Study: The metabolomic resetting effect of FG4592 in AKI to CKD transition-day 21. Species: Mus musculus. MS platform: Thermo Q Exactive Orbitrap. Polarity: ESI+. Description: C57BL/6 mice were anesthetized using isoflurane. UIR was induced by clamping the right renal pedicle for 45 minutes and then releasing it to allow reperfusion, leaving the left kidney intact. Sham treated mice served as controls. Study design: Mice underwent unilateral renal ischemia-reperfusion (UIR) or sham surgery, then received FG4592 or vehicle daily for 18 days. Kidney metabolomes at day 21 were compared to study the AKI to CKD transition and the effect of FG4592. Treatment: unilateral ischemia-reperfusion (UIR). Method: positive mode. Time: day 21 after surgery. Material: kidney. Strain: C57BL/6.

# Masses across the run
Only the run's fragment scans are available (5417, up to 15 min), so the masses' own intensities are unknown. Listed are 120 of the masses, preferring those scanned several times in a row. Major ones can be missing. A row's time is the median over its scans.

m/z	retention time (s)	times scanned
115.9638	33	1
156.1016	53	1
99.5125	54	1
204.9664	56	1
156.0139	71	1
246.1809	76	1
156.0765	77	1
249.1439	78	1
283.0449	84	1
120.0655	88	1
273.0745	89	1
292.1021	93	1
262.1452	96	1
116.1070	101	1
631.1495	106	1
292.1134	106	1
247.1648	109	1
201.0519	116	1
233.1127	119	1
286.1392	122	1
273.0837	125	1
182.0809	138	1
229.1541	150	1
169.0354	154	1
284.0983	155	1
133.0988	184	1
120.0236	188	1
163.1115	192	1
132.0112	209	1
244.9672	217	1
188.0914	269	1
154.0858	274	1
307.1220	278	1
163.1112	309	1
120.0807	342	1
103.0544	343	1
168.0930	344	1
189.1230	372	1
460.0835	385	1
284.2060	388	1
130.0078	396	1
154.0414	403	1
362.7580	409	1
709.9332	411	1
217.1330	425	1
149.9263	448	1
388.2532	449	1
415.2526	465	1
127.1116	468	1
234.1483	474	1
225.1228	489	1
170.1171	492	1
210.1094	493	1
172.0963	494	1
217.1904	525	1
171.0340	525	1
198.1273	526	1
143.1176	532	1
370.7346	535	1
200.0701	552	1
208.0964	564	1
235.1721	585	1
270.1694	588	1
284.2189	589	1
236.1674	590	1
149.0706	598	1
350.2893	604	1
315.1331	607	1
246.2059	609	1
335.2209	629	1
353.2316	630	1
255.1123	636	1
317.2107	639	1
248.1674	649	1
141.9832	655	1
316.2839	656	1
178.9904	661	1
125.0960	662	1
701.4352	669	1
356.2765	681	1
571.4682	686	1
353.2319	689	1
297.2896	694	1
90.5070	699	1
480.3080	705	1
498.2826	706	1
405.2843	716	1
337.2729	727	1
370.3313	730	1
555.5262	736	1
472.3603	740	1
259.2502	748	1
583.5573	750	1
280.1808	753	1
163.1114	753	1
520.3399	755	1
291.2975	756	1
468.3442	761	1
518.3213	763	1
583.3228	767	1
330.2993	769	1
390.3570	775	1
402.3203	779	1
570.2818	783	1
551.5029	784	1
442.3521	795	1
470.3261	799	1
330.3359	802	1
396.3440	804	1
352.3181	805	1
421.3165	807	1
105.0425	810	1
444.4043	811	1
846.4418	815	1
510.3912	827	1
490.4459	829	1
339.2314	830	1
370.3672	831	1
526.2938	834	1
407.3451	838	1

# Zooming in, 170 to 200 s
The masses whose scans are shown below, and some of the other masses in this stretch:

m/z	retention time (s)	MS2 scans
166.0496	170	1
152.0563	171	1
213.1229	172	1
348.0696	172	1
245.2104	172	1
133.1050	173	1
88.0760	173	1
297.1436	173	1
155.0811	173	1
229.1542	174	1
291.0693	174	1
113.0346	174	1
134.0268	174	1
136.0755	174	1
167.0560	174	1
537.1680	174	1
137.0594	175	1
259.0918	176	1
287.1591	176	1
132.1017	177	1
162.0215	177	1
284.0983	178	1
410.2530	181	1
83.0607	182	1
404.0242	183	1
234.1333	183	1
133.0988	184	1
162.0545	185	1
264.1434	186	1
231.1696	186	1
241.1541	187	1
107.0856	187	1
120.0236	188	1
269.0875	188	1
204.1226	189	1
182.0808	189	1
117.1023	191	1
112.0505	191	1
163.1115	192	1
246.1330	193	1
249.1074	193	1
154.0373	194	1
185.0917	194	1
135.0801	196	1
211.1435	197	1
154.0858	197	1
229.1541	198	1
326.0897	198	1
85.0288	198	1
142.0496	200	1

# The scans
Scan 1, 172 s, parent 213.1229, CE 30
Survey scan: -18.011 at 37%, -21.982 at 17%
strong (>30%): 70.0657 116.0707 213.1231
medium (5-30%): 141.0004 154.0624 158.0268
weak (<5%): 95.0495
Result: Likely formula C10H16N2O3 ([M+H]+, ion C10H17N2O3+). Class: Carboxylic acids and derivatives.
Possible structures for C10H16N2O3 [M+H]+ (probability):
  0.35 Pro-Pro, O=C(O)C1CCCN1C(=O)C1CCCN1
  0.65 not listed
Peak assignments:
  213.1231 C10H17N2O3+ (precursor)
  154.0624 C8H10O3+•
  116.0707 C5H10NO2+
  95.0495 C6H7O+
  70.0657 C4H8N+

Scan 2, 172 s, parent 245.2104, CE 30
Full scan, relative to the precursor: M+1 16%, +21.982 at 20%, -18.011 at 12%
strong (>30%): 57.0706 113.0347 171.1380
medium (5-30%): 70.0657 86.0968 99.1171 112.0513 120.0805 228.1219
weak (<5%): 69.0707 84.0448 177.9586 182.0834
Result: Likely formula C14H28O3 ([M+H]+, ion C14H29O3+).
Possible structures for C14H28O3 [M+H]+ (probability):
  0.11 2-butoxyethyl 2-ethylhexanoate, CCCCOCCOC(=O)C(CC)CCCC
  0.03 CCCCOCCOC(=O)C(CCC)CCC (in silico)
  0.86 not listed
Peak assignments:
  171.1380 C10H19O2+
  99.1171 C7H15+
  69.0707 C5H9+
  57.0706 C4H9+

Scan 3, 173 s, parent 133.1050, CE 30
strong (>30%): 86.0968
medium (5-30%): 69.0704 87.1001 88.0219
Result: Tentatively Leucine, CC(C)CC(N)C(=O)O or a related isomer (C6H13NO2, [M+H]+). Class: Carboxylic acids and derivatives. What was isolated is the M+1 isotope of that ion. The spectrum may be mixed.

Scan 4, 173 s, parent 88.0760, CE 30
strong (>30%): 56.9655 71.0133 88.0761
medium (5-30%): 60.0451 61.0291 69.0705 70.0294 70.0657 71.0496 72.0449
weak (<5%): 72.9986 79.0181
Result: Ion formula probably C4H10NO+. The spectrum may be mixed.

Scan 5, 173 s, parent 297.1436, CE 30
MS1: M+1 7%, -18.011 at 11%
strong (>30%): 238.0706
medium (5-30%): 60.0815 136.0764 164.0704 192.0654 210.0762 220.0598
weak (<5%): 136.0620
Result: Ion formula probably C14H21N2O5+. This spectrum alone may not be enough to confirm it.
Possible structures for C14H20N2O5 [M+H]+ (probability):
  0.06 CC(=O)NC(CCCCn1cc(O)c(=O)cc1C)C(=O)O (in silico)
  0.04 CC(=O)NC(CCCCn1ccc(=O)c(O)c1C)C(=O)O (in silico)
  0.90 not listed
Peak assignments:
  238.0706 C11H12NO5+
  210.0762 C10H12NO4+
  192.0654 C10H10NO3+
  164.0704 C9H10NO2+
  136.0764 C8H10NO+
  60.0815 C3H10N+

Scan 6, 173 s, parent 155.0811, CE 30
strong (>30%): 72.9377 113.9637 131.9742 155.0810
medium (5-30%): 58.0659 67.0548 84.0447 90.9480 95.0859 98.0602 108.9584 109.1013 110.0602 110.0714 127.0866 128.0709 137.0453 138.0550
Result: Ion formula probably C7H11N2O2+. This ion alone may not settle the call. Much of the strong signal is not assigned to this ion. The spectrum may be mixed.

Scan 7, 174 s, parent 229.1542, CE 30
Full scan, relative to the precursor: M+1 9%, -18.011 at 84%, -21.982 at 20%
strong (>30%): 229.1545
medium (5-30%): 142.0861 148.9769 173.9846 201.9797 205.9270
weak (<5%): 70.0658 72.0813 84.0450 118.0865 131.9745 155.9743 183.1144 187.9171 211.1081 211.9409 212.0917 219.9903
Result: Ion formula probably C11H21N2O3+. This scan alone may not settle the call.

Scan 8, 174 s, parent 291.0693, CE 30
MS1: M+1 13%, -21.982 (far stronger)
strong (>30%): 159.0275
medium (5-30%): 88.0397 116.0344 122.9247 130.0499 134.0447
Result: Tentatively Inosine, O=c1nc[nH]c2c1ncn2C1OC(CO)C(O)C1O or a related isomer (C10H12N4O5, [M+Na]+).
Possible structures for C10H12N4O5 [M+Na]+ (probability):
  0.48 Inosine, O=c1nc[nH]c2c1ncn2C1OC(CO)C(O)C1O
  0.08 Allopurinol riboside, OCC1OC(n2ncc3c(O)ncnc32)C(O)C1O
  0.44 not listed
Peak assignments:
  159.0275 C5H4N4NaO+
  134.0447 C4H8NO4+
  130.0499 C5H8NO3+
  116.0344 C4H6NO3+
  88.0397 C3H6NO2+

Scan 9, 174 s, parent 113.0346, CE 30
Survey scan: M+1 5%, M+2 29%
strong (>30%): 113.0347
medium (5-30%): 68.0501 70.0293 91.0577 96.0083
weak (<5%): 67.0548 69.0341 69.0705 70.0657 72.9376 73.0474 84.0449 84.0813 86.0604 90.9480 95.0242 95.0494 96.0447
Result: Tentatively Uracil, O=c1cc[nH]c(=O)[nH]1 (C4H4N2O2, [M+H]+).
Possible structures for C4H4N2O2 [M+H]+ (probability):
  0.56 Uracil, O=c1cc[nH]c(=O)[nH]1
  0.44 not listed
Peak assignments:
  113.0347 C4H5N2O2+ (precursor)
  96.0083 C4H2NO2+
  95.0242 C4H3N2O+
  70.0293 C3H4NO+

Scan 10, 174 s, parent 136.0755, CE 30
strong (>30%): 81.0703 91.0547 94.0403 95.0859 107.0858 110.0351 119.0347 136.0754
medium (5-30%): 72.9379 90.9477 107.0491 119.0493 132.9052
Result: Ion formula C8H10NO+; adduct and structure open. The spectrum may be mixed.

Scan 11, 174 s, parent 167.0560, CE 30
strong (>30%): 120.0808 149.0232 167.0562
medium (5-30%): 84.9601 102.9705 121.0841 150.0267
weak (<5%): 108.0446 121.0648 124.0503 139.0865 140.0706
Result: Likely formula C6H6N4O2 ([M+H]+, ion C6H7N4O2+). The spectrum may be mixed.
Possible structures for C6H6N4O2 [M+H]+ (probability):
  0.05 9-Methylxanthine, Cn1cnc2c(=O)[nH]c(=O)[nH]c21
  0.05 3-Methylxanthine, Cn1c(=O)[nH]c(=O)c2[nH]cnc21
  0.04 7-methylxanthine, Cn1cnc2nc(O)nc(O)c21
  0.86 not listed
Peak assignments:
  167.0562 C6H7N4O2+ (precursor)
  124.0503 C5H6N3O+

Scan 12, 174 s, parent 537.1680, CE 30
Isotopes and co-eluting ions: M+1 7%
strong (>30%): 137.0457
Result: Ion formula probably C20H25N8O10+.

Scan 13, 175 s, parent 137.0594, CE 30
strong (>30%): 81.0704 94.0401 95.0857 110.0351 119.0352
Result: Likely formula C8H8O2 ([M+H]+, ion C8H9O2+). The spectrum may be mixed.

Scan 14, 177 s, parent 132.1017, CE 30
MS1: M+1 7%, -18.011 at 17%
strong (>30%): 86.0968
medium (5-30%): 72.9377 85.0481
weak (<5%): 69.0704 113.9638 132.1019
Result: Tentatively Isoleucine, CCC(C)C(N)C(=O)O or a related isomer (C6H13NO2, [M+H]+). Class: Carboxylic acids and derivatives.
Peak assignments:
  132.1019 C6H14NO2+ (precursor)
  86.0968 C5H12N+
  69.0704 C5H9+

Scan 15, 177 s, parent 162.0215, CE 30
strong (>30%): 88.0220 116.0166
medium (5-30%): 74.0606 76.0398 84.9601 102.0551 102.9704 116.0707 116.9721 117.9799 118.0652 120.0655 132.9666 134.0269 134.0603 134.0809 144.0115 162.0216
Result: Mass differences fit CH2O2 to 116.0166, C2H2O3 to 88.0220. Candidate ion formulas, none certain: C5H8NO3S+ 0.92. If C5H8NO3S+: peaks explained: 144.0115 C5H6NO2S+, 134.0269 C4H8NO2S+, 116.0166 C4H6NOS+, 102.0551 C4H8NO2+, 88.0220 C3H6NS+, 76.0398 C2H6NO2+, 74.0606 C3H8NO+. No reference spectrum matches. The spectrum may be mixed.

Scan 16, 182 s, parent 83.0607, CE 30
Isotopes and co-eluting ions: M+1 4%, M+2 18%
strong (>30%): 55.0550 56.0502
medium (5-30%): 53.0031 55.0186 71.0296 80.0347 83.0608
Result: Likely formula C4H6N2 ([M+H]+, ion C4H7N2+).
Possible structures for C4H6N2 [M+H]+ (probability):
  0.48 Fomepizole, Cc1cn[nH]c1
  0.06 4-methylimidazole, Cc1cnc[nH]1
  0.46 not listed
Peak assignments:
  83.0608 C4H7N2+ (precursor)
  56.0502 C3H6N+

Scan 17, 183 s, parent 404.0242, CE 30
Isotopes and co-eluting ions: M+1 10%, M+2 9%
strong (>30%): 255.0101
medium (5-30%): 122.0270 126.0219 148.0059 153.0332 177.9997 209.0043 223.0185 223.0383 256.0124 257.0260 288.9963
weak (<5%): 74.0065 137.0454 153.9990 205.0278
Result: No confident formula. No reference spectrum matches.

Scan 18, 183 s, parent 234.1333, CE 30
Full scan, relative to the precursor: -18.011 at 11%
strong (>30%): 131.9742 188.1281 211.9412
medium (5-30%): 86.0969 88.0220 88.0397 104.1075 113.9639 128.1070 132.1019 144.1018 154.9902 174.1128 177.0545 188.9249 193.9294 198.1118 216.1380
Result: Likely formula C10H19NO5 ([M+H]+, ion C10H20NO5+). Class: Carboxylic acids and derivatives.
Peak assignments:
  188.1281 C9H18NO3+
  174.1128 C8H16NO3+
  144.1018 C7H14NO2+
  132.1019 C6H14NO2+
  128.1070 C7H14NO+
  104.1075 C5H14NO+
  88.0397 C3H6NO2+
  86.0969 C5H12N+

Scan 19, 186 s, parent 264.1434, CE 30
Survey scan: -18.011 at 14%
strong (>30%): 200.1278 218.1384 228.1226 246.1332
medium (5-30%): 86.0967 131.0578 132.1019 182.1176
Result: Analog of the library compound (CC(C)(C)C(N)C(=O)OCC(=O)C(O)C(O)C(O)CO); mass difference -30.0106, -CH2O. Ion C11H22NO6+, neutral C11H21NO6. The formula is firmer than the structure.
Peak assignments:
  246.1332 C11H20NO5+
  228.1226 C11H18NO4+
  218.1384 C10H20NO4+
  200.1278 C10H18NO3+
  182.1176 C10H16NO2+
  132.1019 C6H14NO2+
  86.0967 C5H12N+

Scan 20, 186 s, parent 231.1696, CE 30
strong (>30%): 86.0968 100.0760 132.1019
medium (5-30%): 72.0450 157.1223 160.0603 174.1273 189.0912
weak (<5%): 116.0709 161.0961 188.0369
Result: Likely formula C11H22N2O3 ([M+H]+, ion C11H23N2O3+). Class: Carboxylic acids and derivatives.
Possible structures for C11H22N2O3 [M+H]+ (probability):
  0.07 2-(5-aminopentanoylamino)-4-methylpentanoic acid, CC(C)CC(NC(=O)CCCCN)C(=O)O
  0.06 3-methyl-2-[4-(methylamino)butanoylamino]pentanoic acid, CCC(C)C(NC(=O)CCCNC)C(=O)O
  0.03 4-methyl-2-[4-(methylamino)butanoylamino]pentanoic acid, CNCCCC(=O)NC(CC(C)C)C(=O)O
  0.84 not listed
Peak assignments:
  157.1223 C9H17O2+
  132.1019 C6H14NO2+
  116.0709 C5H10NO2+
  100.0760 C5H10NO+
  86.0968 C5H12N+
  72.0450 C3H6NO+

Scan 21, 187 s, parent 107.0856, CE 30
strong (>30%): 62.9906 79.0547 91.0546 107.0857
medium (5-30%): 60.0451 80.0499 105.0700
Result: Ion formula C8H11+; adduct and structure open. The spectrum may be mixed.

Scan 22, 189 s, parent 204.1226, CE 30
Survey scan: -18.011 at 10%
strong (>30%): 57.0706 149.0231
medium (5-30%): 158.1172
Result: Ion formula C9H18NO4+; adduct and structure open. Much of the strong signal is not assigned to this ion.

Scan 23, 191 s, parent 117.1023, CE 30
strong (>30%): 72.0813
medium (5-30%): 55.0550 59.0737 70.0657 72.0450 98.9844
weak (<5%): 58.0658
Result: Ion formula C5H13N2O+; adduct and structure open.
Peak assignments:
  72.0813 C4H10N+
  72.0450 C3H6NO+
  70.0657 C4H8N+
  58.0658 C3H8N+
  55.0550 C4H7+

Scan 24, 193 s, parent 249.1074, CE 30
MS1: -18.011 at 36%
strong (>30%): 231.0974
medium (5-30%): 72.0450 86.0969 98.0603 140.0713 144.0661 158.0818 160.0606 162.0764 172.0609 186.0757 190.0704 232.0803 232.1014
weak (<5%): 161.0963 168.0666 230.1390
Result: Likely formula C9H16N2O6 ([M+H]+, ion C9H17N2O6+).
Peak assignments:
  231.0974 C9H15N2O5+
  190.0704 C7H12NO5+
  186.0757 C8H12NO4+
  172.0609 C7H10NO4+
  168.0666 C8H10NO3+
  162.0764 C6H12NO4+
  160.0606 C6H10NO4+
  158.0818 C7H12NO3+
  144.0661 C6H10NO3+
  140.0713 C7H10NO2+
  98.0603 C5H8NO+
  86.0969 C5H12N+
  72.0450 C3H6NO+

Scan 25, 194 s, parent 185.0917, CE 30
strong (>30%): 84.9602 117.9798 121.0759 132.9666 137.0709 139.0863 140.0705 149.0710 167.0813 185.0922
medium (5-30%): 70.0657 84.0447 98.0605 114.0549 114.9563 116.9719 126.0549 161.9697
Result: Ion formula C8H13N2O3+; adduct and structure open.
Peak assignments:
  185.0922 C8H13N2O3+ (precursor)
  167.0813 C8H11N2O2+
  149.0710 C8H9N2O+
  140.0705 C7H10NO2+
  139.0863 C7H11N2O+
  137.0709 C7H9N2O+
  126.0549 C6H8NO2+
  121.0759 C7H9N2+
  114.0549 C5H8NO2+
  98.0605 C5H8NO+
  84.0447 C4H6NO+
  70.0657 C4H8N+

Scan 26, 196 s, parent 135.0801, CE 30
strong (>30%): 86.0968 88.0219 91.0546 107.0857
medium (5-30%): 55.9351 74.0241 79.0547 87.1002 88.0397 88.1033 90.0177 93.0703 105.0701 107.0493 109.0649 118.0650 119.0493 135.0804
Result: Mass differences fit CO to 107.0857. By mass alone: 109.0649 C7H9O+, 107.0857 C8H11+, 107.0493 C7H7O+, 105.0701 C8H9+, 93.0703 C7H9+, 91.0546 C7H7+, 86.0968 C5H12N+, 79.0547 C6H7+. No confident formula. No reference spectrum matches. The spectrum may be mixed.

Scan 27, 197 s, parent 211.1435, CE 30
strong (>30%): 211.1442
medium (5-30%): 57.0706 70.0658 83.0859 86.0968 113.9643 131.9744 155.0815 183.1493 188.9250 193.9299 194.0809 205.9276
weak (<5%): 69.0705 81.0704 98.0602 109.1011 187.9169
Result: Ion formula probably C11H19N2O2+. Class: Carboxylic acids and derivatives. The spectrum may be mixed.
Peak assignments:
  211.1442 C11H19N2O2+ (precursor)
  183.1493 C10H19N2O+
  155.0815 C7H11N2O2+
  109.1011 C8H13+
  98.0602 C5H8NO+
  86.0968 C5H12N+
  83.0859 C6H11+
  81.0704 C6H9+
  70.0658 C4H8N+
  69.0705 C5H9+
  57.0706 C4H9+

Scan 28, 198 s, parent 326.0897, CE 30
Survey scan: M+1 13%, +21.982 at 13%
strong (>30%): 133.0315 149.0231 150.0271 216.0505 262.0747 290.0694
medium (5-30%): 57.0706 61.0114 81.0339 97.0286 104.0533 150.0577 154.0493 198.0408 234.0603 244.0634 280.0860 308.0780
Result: Likely formula C11H19NO8S ([M+H]+, ion C11H20NO8S+).
Peak assignments:
  290.0694 C11H16NO6S+
  280.0860 C10H18NO6S+
  262.0747 C10H16NO5S+
  244.0634 C10H14NO4S+
  216.0505 C8H10NO6+
  198.0408 C8H8NO5+
  154.0493 C7H8NO3+
  150.0577 C5H12NO2S+
  149.0231 C8H5O3+
  133.0315 C5H9O2S+
  104.0533 C4H10NS+
  97.0286 C5H5O2+
  81.0339 C5H5O+
  61.0114 C2H5S+
  57.0706 C4H9+

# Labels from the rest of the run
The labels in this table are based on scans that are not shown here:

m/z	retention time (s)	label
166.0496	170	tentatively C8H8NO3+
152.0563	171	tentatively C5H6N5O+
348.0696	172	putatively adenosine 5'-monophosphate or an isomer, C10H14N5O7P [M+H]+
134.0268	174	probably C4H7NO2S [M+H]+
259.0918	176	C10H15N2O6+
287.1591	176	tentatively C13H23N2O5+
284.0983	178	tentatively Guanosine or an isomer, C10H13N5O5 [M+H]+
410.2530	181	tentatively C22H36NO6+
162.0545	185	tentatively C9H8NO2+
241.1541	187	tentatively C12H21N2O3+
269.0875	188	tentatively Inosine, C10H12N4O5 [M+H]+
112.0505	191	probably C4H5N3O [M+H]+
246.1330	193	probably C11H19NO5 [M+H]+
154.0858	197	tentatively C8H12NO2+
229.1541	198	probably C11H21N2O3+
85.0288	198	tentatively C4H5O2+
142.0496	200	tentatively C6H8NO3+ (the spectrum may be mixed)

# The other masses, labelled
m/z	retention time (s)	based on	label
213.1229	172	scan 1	probably C10H16N2O3 [M+H]+
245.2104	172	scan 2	probably C14H28O3 [M+H]+
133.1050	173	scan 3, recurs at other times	perhaps an isotope peak of C6H14NO2+ (perhaps background, or a peak's tail)
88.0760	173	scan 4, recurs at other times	tentatively C4H10NO+ (the spectrum may be mixed) (perhaps background, or a peak's tail)
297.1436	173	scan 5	tentatively C14H21N2O5+
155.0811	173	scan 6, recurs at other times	tentatively C7H11N2O2+ (the spectrum may be mixed) (perhaps background, or a peak's tail)
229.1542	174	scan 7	tentatively C11H21N2O3+
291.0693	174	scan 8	tentatively Inosine or an isomer, C10H12N4O5 [M+Na]+
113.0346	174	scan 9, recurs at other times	tentatively Uracil, C4H4N2O2 [M+H]+ (perhaps background, or a peak's tail)
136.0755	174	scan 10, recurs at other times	probably C8H10NO+ (the spectrum may be mixed) (perhaps background, or a peak's tail)
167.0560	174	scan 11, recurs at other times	probably C6H6N4O2 [M+H]+ (the spectrum may be mixed) (perhaps background, or a peak's tail)
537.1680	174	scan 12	tentatively C20H25N8O10+
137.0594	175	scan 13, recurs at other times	probably C8H8O2 [M+H]+ (the spectrum may be mixed) (perhaps background, or a peak's tail)
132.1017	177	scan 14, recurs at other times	tentatively Isoleucine or an isomer, C6H13NO2 [M+H]+ (perhaps background, or a peak's tail)
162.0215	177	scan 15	unassigned
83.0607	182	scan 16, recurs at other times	probably C4H6N2 [M+H]+ (perhaps background, or a peak's tail)
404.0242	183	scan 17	unassigned
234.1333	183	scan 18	probably C10H19NO5 [M+H]+
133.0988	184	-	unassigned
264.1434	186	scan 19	C11H22NO6+
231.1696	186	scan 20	probably C11H22N2O3 [M+H]+
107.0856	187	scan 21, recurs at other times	probably C8H11+ (the spectrum may be mixed) (perhaps background, or a peak's tail)
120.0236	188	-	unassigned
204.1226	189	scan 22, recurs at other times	probably C9H18NO4+ (the spectrum may be mixed) (perhaps background, or a peak's tail)
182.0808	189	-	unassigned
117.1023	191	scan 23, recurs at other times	C5H13N2O+ (perhaps background, or a peak's tail)
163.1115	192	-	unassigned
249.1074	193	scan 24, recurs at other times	probably C9H16N2O6 [M+H]+ (perhaps background, or a peak's tail)
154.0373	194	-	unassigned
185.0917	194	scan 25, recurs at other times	C8H13N2O3+ (perhaps background, or a peak's tail)
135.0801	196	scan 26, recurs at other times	unassigned (perhaps background, or a peak's tail)
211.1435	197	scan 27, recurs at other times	tentatively C11H19N2O2+ (the spectrum may be mixed) (perhaps background, or a peak's tail)
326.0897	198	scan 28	probably C11H19NO8S [M+H]+